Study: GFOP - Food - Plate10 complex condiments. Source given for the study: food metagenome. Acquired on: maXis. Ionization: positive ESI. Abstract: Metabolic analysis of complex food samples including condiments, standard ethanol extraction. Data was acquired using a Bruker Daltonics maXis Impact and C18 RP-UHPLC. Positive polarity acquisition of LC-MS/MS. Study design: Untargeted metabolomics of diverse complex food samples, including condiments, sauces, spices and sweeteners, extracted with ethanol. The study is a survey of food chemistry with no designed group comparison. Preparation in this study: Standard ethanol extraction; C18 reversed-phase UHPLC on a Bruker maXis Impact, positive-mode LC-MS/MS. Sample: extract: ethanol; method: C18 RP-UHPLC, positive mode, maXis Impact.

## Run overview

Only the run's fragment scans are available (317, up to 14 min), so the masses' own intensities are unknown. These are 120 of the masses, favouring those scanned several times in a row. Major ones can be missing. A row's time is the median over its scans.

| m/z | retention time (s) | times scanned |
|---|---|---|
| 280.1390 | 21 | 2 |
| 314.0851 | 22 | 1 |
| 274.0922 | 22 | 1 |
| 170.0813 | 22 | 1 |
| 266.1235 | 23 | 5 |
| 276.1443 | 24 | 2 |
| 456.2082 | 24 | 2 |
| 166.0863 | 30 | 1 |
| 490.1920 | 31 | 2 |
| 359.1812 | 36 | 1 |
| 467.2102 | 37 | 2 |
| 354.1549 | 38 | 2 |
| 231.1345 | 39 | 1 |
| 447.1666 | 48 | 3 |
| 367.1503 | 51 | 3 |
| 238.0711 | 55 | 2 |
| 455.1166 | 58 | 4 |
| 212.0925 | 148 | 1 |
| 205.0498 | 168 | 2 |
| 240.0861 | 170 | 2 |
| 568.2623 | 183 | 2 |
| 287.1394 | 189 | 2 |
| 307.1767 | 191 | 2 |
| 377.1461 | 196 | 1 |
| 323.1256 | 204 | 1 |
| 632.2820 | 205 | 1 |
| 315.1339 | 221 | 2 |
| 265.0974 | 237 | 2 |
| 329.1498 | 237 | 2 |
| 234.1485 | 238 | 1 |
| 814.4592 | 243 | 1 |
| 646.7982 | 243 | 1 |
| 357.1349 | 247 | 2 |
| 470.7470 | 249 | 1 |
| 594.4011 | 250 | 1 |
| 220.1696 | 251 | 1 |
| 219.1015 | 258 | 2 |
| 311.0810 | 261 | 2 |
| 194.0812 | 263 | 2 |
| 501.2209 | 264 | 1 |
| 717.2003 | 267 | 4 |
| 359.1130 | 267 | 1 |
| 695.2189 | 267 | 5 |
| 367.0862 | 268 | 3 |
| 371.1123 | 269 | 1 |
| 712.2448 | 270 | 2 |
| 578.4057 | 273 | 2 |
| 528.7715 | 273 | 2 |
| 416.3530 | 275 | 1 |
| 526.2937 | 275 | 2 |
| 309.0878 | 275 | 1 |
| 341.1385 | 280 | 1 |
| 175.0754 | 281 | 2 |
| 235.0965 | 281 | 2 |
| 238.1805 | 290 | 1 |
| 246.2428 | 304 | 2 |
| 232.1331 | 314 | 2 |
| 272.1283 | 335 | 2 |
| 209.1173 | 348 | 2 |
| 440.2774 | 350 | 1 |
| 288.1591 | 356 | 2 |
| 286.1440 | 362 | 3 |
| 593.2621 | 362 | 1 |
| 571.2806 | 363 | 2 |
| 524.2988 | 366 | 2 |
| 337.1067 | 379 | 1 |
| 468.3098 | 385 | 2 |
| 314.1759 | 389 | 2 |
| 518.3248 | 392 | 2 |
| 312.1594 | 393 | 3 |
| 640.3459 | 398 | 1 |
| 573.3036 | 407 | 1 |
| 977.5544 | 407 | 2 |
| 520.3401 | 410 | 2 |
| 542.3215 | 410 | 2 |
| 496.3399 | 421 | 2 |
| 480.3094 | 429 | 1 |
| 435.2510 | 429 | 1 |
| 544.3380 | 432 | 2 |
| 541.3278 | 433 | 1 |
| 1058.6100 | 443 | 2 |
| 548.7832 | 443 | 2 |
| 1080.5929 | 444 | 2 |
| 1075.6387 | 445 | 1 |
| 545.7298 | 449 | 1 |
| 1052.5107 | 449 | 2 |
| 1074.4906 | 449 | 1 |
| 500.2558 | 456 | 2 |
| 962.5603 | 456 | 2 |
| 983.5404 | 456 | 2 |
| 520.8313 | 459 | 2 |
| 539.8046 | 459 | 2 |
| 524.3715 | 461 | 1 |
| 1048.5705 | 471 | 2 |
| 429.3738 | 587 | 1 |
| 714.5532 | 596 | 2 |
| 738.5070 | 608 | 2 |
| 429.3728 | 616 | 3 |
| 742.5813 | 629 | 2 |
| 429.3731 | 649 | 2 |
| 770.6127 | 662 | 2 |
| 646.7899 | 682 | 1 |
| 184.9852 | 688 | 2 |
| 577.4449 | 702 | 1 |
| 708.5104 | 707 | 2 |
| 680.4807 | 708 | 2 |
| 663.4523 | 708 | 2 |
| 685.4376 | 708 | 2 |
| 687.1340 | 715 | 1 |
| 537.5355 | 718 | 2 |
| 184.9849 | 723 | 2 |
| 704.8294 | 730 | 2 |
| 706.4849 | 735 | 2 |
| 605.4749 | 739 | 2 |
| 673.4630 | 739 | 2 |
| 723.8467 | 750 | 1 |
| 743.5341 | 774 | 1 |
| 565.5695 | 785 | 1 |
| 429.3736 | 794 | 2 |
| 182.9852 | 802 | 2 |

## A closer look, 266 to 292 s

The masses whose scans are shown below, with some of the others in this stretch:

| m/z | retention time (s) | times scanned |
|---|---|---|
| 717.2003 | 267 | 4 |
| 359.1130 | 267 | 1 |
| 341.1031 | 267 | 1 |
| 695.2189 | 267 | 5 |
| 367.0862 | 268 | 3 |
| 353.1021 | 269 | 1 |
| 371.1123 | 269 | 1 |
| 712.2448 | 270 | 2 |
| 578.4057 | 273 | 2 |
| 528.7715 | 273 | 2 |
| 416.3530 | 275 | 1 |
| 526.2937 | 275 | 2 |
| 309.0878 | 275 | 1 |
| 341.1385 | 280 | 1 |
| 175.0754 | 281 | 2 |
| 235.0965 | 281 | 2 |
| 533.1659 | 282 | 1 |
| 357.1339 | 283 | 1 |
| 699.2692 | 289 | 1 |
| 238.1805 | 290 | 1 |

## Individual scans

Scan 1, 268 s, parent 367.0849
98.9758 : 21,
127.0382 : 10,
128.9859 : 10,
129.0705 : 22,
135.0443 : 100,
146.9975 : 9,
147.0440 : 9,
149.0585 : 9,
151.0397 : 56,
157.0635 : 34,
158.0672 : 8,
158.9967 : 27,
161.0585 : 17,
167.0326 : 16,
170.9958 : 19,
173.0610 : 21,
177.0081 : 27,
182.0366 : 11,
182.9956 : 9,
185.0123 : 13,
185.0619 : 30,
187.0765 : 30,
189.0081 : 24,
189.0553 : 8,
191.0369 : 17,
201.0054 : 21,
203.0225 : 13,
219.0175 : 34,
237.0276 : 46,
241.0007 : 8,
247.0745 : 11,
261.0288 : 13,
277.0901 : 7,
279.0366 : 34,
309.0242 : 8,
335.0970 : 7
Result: Best ion formula, uncertain: C11H20NaO12+. Possibly formed in the source.

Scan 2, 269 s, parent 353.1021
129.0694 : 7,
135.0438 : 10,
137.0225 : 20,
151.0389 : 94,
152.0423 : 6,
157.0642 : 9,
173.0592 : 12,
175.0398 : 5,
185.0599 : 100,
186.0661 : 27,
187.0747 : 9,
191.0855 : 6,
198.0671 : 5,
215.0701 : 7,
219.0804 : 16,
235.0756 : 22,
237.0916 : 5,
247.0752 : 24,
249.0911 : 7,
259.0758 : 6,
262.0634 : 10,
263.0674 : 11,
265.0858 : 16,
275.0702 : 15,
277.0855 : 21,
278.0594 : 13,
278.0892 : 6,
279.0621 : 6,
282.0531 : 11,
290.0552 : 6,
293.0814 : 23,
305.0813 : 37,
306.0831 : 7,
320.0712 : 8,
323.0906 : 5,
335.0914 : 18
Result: The ion is C20H17O6+.
Fragment ions: 335.0914 C20H15O5+ (H2O lost) | 323.0906 C19H15O5+ (CH2O lost) | 305.0813 C19H13O4+ (CH4O2 lost) | 293.0814 C18H13O4+ (C2H4O2 lost) | 282.0531 C16H10O5+• | 277.0855 C18H13O3+ (C2H4O3 lost) | 275.0702 C18H11O3+ (C2H6O3 lost) | 265.0858 C17H13O3+ (C3H4O3 lost) | 262.0634 C17H10O3+• | 259.0758 C18H11O2+ (C2H6O4 lost) | 249.0911 C17H13O2+ | 247.0752 C17H11O2+ | 237.0916 C16H13O2+ | 235.0756 C16H11O2+ | 219.0804 C16H11O+ | 215.0701 C13H11O3+ | 191.0855 C15H11+ | 187.0747 C12H11O2+ | 185.0599 C12H9O2+ | 175.0398 C10H7O3+ | 173.0592 C11H9O2+ | 157.0642 C11H9O+ | 151.0389 C8H7O3+ | 137.0225 C7H5O3+ | 135.0438 C8H7O2+ | 129.0694 C10H9+

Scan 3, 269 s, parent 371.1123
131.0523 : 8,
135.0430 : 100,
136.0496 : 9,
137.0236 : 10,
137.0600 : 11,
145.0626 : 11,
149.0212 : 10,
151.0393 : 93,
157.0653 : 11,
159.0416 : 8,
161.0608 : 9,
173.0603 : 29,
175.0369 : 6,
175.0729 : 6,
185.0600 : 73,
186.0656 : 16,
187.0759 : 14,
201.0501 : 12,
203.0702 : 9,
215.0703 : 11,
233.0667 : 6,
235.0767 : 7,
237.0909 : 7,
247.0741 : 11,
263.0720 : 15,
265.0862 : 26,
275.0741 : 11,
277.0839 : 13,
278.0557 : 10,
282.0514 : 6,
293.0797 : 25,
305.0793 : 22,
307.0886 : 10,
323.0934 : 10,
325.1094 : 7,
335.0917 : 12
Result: The ion is C20H19O7+.
Fragment ions: 335.0917 C20H15O5+ (2 H2O lost) | 293.0797 C18H13O4+ (C2H6O3 lost) | 265.0862 C17H13O3+ | 237.0909 C16H13O2+ | 233.0667 C9H13O7+ | 215.0703 C13H11O3+ | 203.0702 C12H11O3+ | 187.0759 C12H11O2+ | 185.0600 C12H9O2+ | 173.0603 C11H9O2+ | 157.0653 C11H9O+ | 151.0393 C8H7O3+ | 137.0600 C8H9O2+ | 137.0236 C7H5O3+

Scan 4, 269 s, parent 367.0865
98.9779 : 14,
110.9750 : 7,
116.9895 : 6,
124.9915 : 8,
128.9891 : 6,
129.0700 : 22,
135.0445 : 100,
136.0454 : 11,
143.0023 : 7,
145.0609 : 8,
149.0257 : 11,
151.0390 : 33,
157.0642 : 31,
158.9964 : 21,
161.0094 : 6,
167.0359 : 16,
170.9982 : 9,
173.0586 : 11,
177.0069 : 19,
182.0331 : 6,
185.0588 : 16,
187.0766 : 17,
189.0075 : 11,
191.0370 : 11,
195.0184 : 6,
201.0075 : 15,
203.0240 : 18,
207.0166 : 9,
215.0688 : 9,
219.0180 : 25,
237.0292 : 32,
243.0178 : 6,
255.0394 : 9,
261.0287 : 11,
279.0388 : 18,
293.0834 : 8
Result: Probably not a sample metabolite as such: calcium adduct ion, CaC7H23N2O12+.

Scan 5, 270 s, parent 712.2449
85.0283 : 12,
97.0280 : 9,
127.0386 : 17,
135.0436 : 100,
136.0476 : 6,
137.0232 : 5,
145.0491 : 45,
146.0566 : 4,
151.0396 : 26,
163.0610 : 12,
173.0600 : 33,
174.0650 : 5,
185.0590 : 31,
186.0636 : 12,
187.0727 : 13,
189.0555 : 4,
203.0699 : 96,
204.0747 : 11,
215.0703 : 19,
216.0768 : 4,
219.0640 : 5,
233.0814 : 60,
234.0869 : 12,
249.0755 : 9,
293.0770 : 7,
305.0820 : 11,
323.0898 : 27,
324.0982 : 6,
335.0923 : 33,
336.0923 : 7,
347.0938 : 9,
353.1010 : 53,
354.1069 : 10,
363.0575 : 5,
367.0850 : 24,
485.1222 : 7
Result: The ion is C32H42NO17+.
Fragment ions: 367.0850 C23H13NO4+• | 363.0575 C13H15O12+ | 353.1010 C20H17O6+ | 336.0923 C12H18NO10+ | 335.0923 C20H15O5+ | 305.0820 C19H13O4+ | 249.0755 C13H13O5+ | 233.0814 C13H13O4+ | 215.0703 C13H11O3+ | 203.0699 C12H11O3+ | 189.0555 C11H9O3+ | 185.0590 C12H9O2+ | 173.0600 C11H9O2+ | 163.0610 C6H11O5+ | 151.0396 C8H7O3+ | 145.0491 C6H9O4+ | 137.0232 C7H5O3+ | 135.0436 C8H7O2+ | 127.0386 C6H7O3+ | 97.0280 C5H5O2+ | 85.0283 C4H5O2+

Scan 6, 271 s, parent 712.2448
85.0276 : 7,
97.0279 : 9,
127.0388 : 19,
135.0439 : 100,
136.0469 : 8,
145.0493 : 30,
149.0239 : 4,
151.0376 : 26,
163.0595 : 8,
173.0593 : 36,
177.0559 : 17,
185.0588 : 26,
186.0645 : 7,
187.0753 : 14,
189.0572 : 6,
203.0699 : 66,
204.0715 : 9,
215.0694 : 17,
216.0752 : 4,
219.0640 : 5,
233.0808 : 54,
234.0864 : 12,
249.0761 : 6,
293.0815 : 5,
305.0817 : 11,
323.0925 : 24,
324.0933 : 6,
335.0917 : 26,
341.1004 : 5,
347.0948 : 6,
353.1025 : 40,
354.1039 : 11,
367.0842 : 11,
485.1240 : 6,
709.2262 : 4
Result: Ion C32H42NO17+, likely [M+NH4]+ of C32H38O17; structure open. Class: Lignan glycosides.
Fragment ions: 367.0842 C23H13NO4+• | 353.1025 C20H17O6+ | 335.0917 C20H15O5+ | 323.0925 C19H15O5+ | 305.0817 C19H13O4+ | 293.0815 C18H13O4+ | 249.0761 C13H13O5+ | 233.0808 C13H13O4+ | 203.0699 C12H11O3+ | 187.0753 C12H11O2+ | 173.0593 C11H9O2+ | 163.0595 C6H11O5+ | 149.0239 C8H5O3+ | 145.0493 C6H9O4+ | 135.0439 C8H7O2+ | 127.0388 C6H7O3+ | 97.0279 C5H5O2+ | 85.0276 C4H5O2+
Candidates for C32H38O17 [M+NH4]+, with the chance of each: Sesaminol glucosyl-(1->2)-glucoside, OCC1OC(OC2C(Oc3cc4c(cc3C3OCC5C(c6ccc7c(c6)OCO7)OCC35)OCO4)OC(CO)C(O)C2O)C(O)C(O)C1O, p=15% | OCC1OC(OC2C(CO)OC(Oc3cc4c(cc3C3OCC5C(c6ccc7c(c6)OCO7)OCC35)OCO4)C(O)C2O)C(O)C(O)C1O, p=14% | OCC1OC(OC2C(O)C(CO)OC(Oc3cc4c(cc3C3OCC5C(c6ccc7c(c6)OCO7)OCC35)OCO4)C2O)C(O)C(O)C1O, p=11% | Neocuscutoside C, OCC1OC(OCC2OC(Oc3cc4c(cc3C3OCC5C(c6ccc7c(c6)OCO7)OCC35)OCO4)C(O)C(O)C2O)C(O)C(O)C1O, p=5% | other, p=55%

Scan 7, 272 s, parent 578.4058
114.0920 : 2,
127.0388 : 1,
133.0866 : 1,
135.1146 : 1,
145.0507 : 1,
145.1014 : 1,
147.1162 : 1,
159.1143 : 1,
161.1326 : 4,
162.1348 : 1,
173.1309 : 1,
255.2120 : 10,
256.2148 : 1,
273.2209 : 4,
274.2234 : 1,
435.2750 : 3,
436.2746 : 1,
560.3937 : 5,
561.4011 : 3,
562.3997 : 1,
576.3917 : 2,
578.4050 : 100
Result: Likely CC1CCC2(NC1)OC1CC3C4CCC5CC(OC6OC(CO)C(O)C(O)C6O)CCC5(C)C4CCC3(C)C1C2C or a close isomer (C33H55NO7, [M+H]+). Class: Steroids and steroid derivatives.
Fragment ions: 578.4050 precursor | 561.4011 C33H55NO6+• | 560.3937 C33H54NO6+ (H2O lost) | 435.2750 C25H39O6+ | 273.2209 C19H29O+ | 255.2120 C19H27+ | 161.1326 C12H17+ | 147.1162 C11H15+ | 145.1014 C11H13+ | 127.0388 C6H7O3+ | 114.0920 C6H12NO+

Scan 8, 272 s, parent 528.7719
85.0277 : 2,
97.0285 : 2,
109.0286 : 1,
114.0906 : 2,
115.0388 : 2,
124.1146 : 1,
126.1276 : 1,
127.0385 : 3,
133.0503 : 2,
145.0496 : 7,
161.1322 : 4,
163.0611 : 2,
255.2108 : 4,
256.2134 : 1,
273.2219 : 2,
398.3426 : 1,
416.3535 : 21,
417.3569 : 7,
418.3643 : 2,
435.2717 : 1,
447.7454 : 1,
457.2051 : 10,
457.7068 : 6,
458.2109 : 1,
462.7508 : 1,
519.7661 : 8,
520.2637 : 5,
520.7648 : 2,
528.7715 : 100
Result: Low-mass fragments fit 161.1322 C12H17+, 115.0388 C5H7O3+, 97.0285 C5H5O2+.

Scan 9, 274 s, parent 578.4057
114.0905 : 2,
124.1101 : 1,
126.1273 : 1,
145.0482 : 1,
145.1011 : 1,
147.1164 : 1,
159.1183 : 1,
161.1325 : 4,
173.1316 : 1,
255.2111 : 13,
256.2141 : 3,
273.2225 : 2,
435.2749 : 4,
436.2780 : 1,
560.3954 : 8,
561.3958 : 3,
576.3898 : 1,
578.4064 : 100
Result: Likely CC1CCC2(NC1)OC1CC3C4CCC5CC(OC6OC(CO)C(O)C(O)C6O)CCC5(C)C4CCC3(C)C1C2C or a close isomer (C33H55NO7, [M+H]+).
Fragment ions: 578.4064 precursor | 560.3954 C33H54NO6+ (H2O lost) | 435.2749 C25H39O6+ | 273.2225 C19H29O+ | 255.2111 C19H27+ | 173.1316 C13H17+ | 161.1325 C12H17+ | 147.1164 C11H15+ | 145.1011 C11H13+ | 126.1273 C8H16N+ | 114.0905 C6H12NO+

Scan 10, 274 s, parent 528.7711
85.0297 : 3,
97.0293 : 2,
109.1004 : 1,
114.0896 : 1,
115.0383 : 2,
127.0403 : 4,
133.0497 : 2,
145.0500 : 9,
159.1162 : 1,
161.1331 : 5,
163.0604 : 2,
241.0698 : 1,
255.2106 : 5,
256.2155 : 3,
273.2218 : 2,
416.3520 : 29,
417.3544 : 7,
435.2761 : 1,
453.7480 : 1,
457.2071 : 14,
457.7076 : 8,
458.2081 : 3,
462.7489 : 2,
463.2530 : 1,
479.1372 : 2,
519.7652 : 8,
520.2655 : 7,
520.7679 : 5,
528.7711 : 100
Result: Low-mass fragments fit 163.0604 C6H11O5+, 161.1331 C12H17+, 133.0497 C5H9O4+.

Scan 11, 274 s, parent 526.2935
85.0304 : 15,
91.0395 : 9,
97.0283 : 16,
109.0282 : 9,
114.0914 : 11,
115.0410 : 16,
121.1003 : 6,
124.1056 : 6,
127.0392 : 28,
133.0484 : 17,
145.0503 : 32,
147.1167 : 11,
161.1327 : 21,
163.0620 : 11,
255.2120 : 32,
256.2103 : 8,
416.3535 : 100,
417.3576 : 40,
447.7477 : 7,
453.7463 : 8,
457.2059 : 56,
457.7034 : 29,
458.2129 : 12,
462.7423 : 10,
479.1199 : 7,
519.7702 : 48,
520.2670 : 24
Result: Low-mass fragments fit 161.1327 C12H17+, 147.1167 C11H15+, 127.0392 C6H7O3+, 114.0914 C6H12NO+, 109.0282 C6H5O2+, 97.0283 C5H5O2+, 91.0395 C3H7O3+.

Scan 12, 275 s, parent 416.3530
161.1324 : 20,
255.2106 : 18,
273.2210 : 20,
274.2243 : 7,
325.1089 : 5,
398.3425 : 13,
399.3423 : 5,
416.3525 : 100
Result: Tentative: Tomatidine (C27H45NO2, [M+H]+), CC1CCC2(NC1)OC1CC3C4CCC5CC(O)CCC5(C)C4CCC3(C)C1C2C, or a close isomer.
Fragment ions: 416.3525 precursor | 398.3425 C27H44NO+ (H2O lost) | 273.2210 C19H29O+ | 255.2106 C19H27+ | 161.1324 C12H17+

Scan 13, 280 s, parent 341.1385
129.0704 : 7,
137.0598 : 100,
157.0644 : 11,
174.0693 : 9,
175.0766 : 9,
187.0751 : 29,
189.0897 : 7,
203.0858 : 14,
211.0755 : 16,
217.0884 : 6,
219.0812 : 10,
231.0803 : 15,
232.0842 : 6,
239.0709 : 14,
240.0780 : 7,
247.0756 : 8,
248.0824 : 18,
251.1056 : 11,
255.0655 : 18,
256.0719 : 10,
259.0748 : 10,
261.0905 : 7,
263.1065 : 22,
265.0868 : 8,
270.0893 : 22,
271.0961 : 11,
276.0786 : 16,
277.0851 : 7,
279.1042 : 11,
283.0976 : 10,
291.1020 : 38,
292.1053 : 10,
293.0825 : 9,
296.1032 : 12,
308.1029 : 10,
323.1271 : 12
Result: The ion is C20H21O5+.
Fragment ions: 323.1271 C20H19O4+ (H2O lost) | 296.1032 C18H16O4+• | 291.1020 C19H15O3+ | 283.0976 C17H15O4+ (C3H6O lost) | 277.0851 C18H13O3+ | 276.0786 C18H12O3+• | 271.0961 C16H15O4+ (C4H6O lost) | 270.0893 C16H14O4+• | 265.0868 C17H13O3+ (C3H8O2 lost) | 263.1065 C18H15O2+ (C2H6O3 lost) | 261.0905 C18H13O2+ | 259.0748 C18H11O2+ | 255.0655 C15H11O4+ (C5H10O lost) | 248.0824 C17H12O2+• | 247.0756 C17H11O2+ | 239.0709 C15H11O3+ | 231.0803 C17H11O+ | 219.0812 C16H11O+ | 211.0755 C14H11O2+ | 203.0858 C16H11+ | 187.0751 C12H11O2+ | 157.0644 C11H9O+ | 137.0598 C8H9O2+ | 129.0704 C10H9+

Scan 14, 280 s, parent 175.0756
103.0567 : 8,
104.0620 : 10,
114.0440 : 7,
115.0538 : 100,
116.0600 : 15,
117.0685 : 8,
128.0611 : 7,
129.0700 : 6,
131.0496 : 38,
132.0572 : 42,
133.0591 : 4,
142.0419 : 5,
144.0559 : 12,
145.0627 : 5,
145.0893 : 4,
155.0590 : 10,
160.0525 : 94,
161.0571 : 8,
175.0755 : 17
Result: The ion is C11H11O2+. Possibly formed in the source.
Fragment ions: 175.0755 precursor | 160.0525 C10H8O2+• | 132.0572 C9H8O+• | 131.0496 C9H7O+ (C2H4O lost) | 129.0700 C10H9+ (CH2O2 lost) | 115.0538 C9H7+ (C2H4O2 lost)

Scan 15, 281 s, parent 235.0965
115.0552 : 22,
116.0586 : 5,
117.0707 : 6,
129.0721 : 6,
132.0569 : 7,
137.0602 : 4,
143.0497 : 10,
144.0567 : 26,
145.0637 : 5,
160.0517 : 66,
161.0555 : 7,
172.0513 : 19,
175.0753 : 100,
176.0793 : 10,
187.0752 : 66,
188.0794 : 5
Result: The ion is C13H15O4+.
Fragment ions: 187.0752 C12H11O2+ (CH4O2 lost) | 175.0753 C11H11O2+ (C2H4O2 lost) | 172.0513 C11H8O2+• | 160.0517 C10H8O2+• | 144.0567 C10H8O+• | 143.0497 C10H7O+ (C3H8O3 lost) | 137.0602 C8H9O2+ (C5H6O2 lost) | 117.0707 C9H9+ | 115.0552 C9H7+
Candidates for C13H16O5 [M+H-H2O]+, with the chance of each: COc1cc(C2OCC3C(O)OCC23)ccc1O (in silico), p=11% | other, p=89%

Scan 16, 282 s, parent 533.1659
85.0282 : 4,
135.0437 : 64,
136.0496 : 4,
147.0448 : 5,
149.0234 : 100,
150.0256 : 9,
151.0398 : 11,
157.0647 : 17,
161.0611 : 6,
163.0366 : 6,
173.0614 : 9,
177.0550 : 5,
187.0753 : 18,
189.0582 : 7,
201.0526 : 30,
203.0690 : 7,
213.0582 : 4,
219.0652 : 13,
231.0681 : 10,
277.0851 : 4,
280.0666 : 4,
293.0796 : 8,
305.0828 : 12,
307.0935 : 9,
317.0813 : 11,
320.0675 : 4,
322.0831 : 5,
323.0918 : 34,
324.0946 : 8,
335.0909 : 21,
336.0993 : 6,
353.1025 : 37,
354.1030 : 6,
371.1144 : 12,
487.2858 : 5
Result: Tentatively OCC1OC(OC2OC(c3ccc4c(c3)OCO4)C3COC(c4ccc5c(c4)OCO5)C23)C(O)C(O)C1O or a related isomer (C26H28O12, [M+H]+).
Fragment ions: 371.1144 C20H19O7+ | 353.1025 C20H17O6+ | 335.0909 C20H15O5+ | 323.0918 C19H15O5+ | 277.0851 C18H13O3+ | 219.0652 C12H11O4+ | 187.0753 C12H11O2+ | 177.0550 C10H9O3+ | 157.0647 C11H9O+ | 151.0398 C8H7O3+ | 149.0234 C8H5O3+ | 147.0448 C9H7O2+ | 135.0437 C8H7O2+ | 85.0282 C4H5O2+
Candidates for C26H28O12 [M+H]+, with the chance of each: OCC1OC(OC2OC(c3ccc4c(c3)OCO4)C3COC(c4ccc5c(c4)OCO5)C23)C(O)C(O)C1O, p=24% | Sesaminol glucoside, OCC1OC(Oc2cc3c(cc2C2OCC4C(c5ccc6c(c5)OCO6)OCC24)OCO3)C(O)C(O)C1O, p=5% | other, p=71%

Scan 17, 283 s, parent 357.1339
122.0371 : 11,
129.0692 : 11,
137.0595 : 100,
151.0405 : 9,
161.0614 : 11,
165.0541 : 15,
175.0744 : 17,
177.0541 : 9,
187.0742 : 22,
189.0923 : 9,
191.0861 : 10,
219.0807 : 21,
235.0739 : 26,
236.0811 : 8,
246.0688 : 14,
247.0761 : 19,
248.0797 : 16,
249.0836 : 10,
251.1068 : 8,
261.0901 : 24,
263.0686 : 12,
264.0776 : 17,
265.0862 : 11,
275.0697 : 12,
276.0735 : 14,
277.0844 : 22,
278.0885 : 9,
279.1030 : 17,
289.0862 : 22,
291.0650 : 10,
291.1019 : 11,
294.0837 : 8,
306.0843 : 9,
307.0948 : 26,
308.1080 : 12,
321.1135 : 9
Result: Ion C20H21O6+, likely [M+H]+ of C20H20O6; structure open.
Fragment ions: 321.1135 C20H17O4+ (2 H2O lost) | 291.1019 C19H15O3+ | 291.0650 C18H11O4+ | 289.0862 C19H13O3+ | 279.1030 C18H15O3+ (C2H6O3 lost) | 275.0697 C18H11O3+ | 265.0862 C17H13O3+ (C3H8O3 lost) | 264.0776 C17H12O3+• | 261.0901 C18H13O2+ | 251.1068 C17H15O2+ | 247.0761 C17H11O2+ | 246.0688 C17H10O2+• | 219.0807 C16H11O+ | 191.0861 C15H11+ | 177.0541 C10H9O3+ | 165.0541 C9H9O3+ | 137.0595 C8H9O2+ | 129.0692 C10H9+ | 122.0371 C7H6O2+•
Candidates for C20H20O6 [M+H]+, with the chance of each: Balanophonin, COc1cc(C2Oc3c(OC)cc(C=CC=O)cc3C2CO)ccc1O, p=35% | Melianoninol, COc1ccc2c(c1)C(CO)C(c1cc(O)c(C=CC=O)cc1OC)O2, p=6% | other, p=59%

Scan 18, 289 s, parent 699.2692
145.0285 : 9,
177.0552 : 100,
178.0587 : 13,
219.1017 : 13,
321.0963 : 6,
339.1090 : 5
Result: Ion C36H43O14+, likely [M+H]+ of C36H42O14; structure open.
Fragment ions: 339.1090 C16H19O8+ | 321.0963 C16H17O7+ | 219.1017 C13H15O3+ | 177.0552 C10H9O3+ | 145.0285 C9H5O2+
Candidates for C36H42O14 [M+H]+, with the chance of each: COc1cc(C=CC(=O)OCC2OC(OCC3C(Cc4ccc(O)c(OC)c4)COC3c3ccc(O)c(OC)c3)C(O)C(O)C2O)ccc1O, p=10% | COc1cc(C=CC(=O)OCC2OC(OCC3C(CO)Cc4cc(OC)c(O)cc4C3c3ccc(O)c(OC)c3)C(O)C(O)C2O)ccc1O (in silico), p=7% | COc1cc(C=CC(=O)OCC2OC(Oc3ccc(CC4COC(c5ccc(O)c(OC)c5)C4CO)cc3OC)C(O)C(O)C2O)ccc1O, p=5% | other, p=78%

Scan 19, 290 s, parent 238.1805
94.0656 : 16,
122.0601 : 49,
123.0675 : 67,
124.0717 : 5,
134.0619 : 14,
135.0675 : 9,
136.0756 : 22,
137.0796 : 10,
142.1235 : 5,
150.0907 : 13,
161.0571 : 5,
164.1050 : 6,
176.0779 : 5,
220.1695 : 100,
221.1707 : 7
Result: Ion C14H24NO2+, likely [M+H]+ of C14H23NO2; structure open.
Fragment ions: 220.1695 C14H22NO+ (H2O lost) | 150.0907 C9H12NO+ (C5H12O lost) | 142.1235 C8H16NO+ (C6H8O lost) | 136.0756 C8H10NO+ | 123.0675 C7H9NO+• | 122.0601 C7H8NO+ | 94.0656 C6H8N+
Candidates for C14H23NO2 [M+H]+, with the chance of each: Cc1nc(CCCCCCC(C)O)ccc1O (in silico), p=13% | other, p=87%

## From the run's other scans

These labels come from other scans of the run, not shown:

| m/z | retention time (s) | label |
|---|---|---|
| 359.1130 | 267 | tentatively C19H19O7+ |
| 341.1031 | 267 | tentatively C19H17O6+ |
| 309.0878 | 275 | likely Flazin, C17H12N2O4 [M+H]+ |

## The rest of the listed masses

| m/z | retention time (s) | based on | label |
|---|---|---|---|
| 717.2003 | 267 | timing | probably [M+Na]+ of the molecule that gives 712.2448 (C32H38O17) |
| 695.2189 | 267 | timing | probably [M+H]+ of the molecule that gives 712.2448 (C32H38O17) |
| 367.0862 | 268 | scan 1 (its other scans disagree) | tentatively C11H20NaO12+ |
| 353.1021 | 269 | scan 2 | C20H17O6+ |
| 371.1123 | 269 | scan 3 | C20H19O7+ |
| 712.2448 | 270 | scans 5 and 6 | probably C32H38O17 [M+NH4]+ |
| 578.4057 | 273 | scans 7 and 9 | likely CC1CCC2(NC1)OC1CC3C4CCC5CC(OC6OC(CO)C(O)C(O)C6O)CCC5(C)C4CCC3(C)C1C2C or an isomer, C33H55NO7 [M+H]+ |
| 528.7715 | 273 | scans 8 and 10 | unlabelled |
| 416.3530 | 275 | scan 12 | tentatively Tomatidine or an isomer, C27H45NO2 [M+H]+ |
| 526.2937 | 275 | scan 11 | unlabelled |
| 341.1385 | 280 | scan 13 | C20H21O5+ |
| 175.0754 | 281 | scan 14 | probably C11H11O2+ |
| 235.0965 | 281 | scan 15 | C13H15O4+ |
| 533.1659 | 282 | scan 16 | tentatively OCC1OC(OC2OC(c3ccc4c(c3)OCO4)C3COC(c4ccc5c(c4)OCO5)C23)C(O)C(O)C1O or an isomer, C26H28O12 [M+H]+ |
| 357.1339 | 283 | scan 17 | probably C20H20O6 [M+H]+ |
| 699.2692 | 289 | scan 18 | probably C36H42O14 [M+H]+ |
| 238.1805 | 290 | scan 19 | probably C14H23NO2 [M+H]+ |

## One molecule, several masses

- At 270 s, 3 masses probably come from one molecule, C32H38O17: 712.2448 [M+NH4]+, 695.2189 [M+H]+ and 717.2003 [M+Na]+.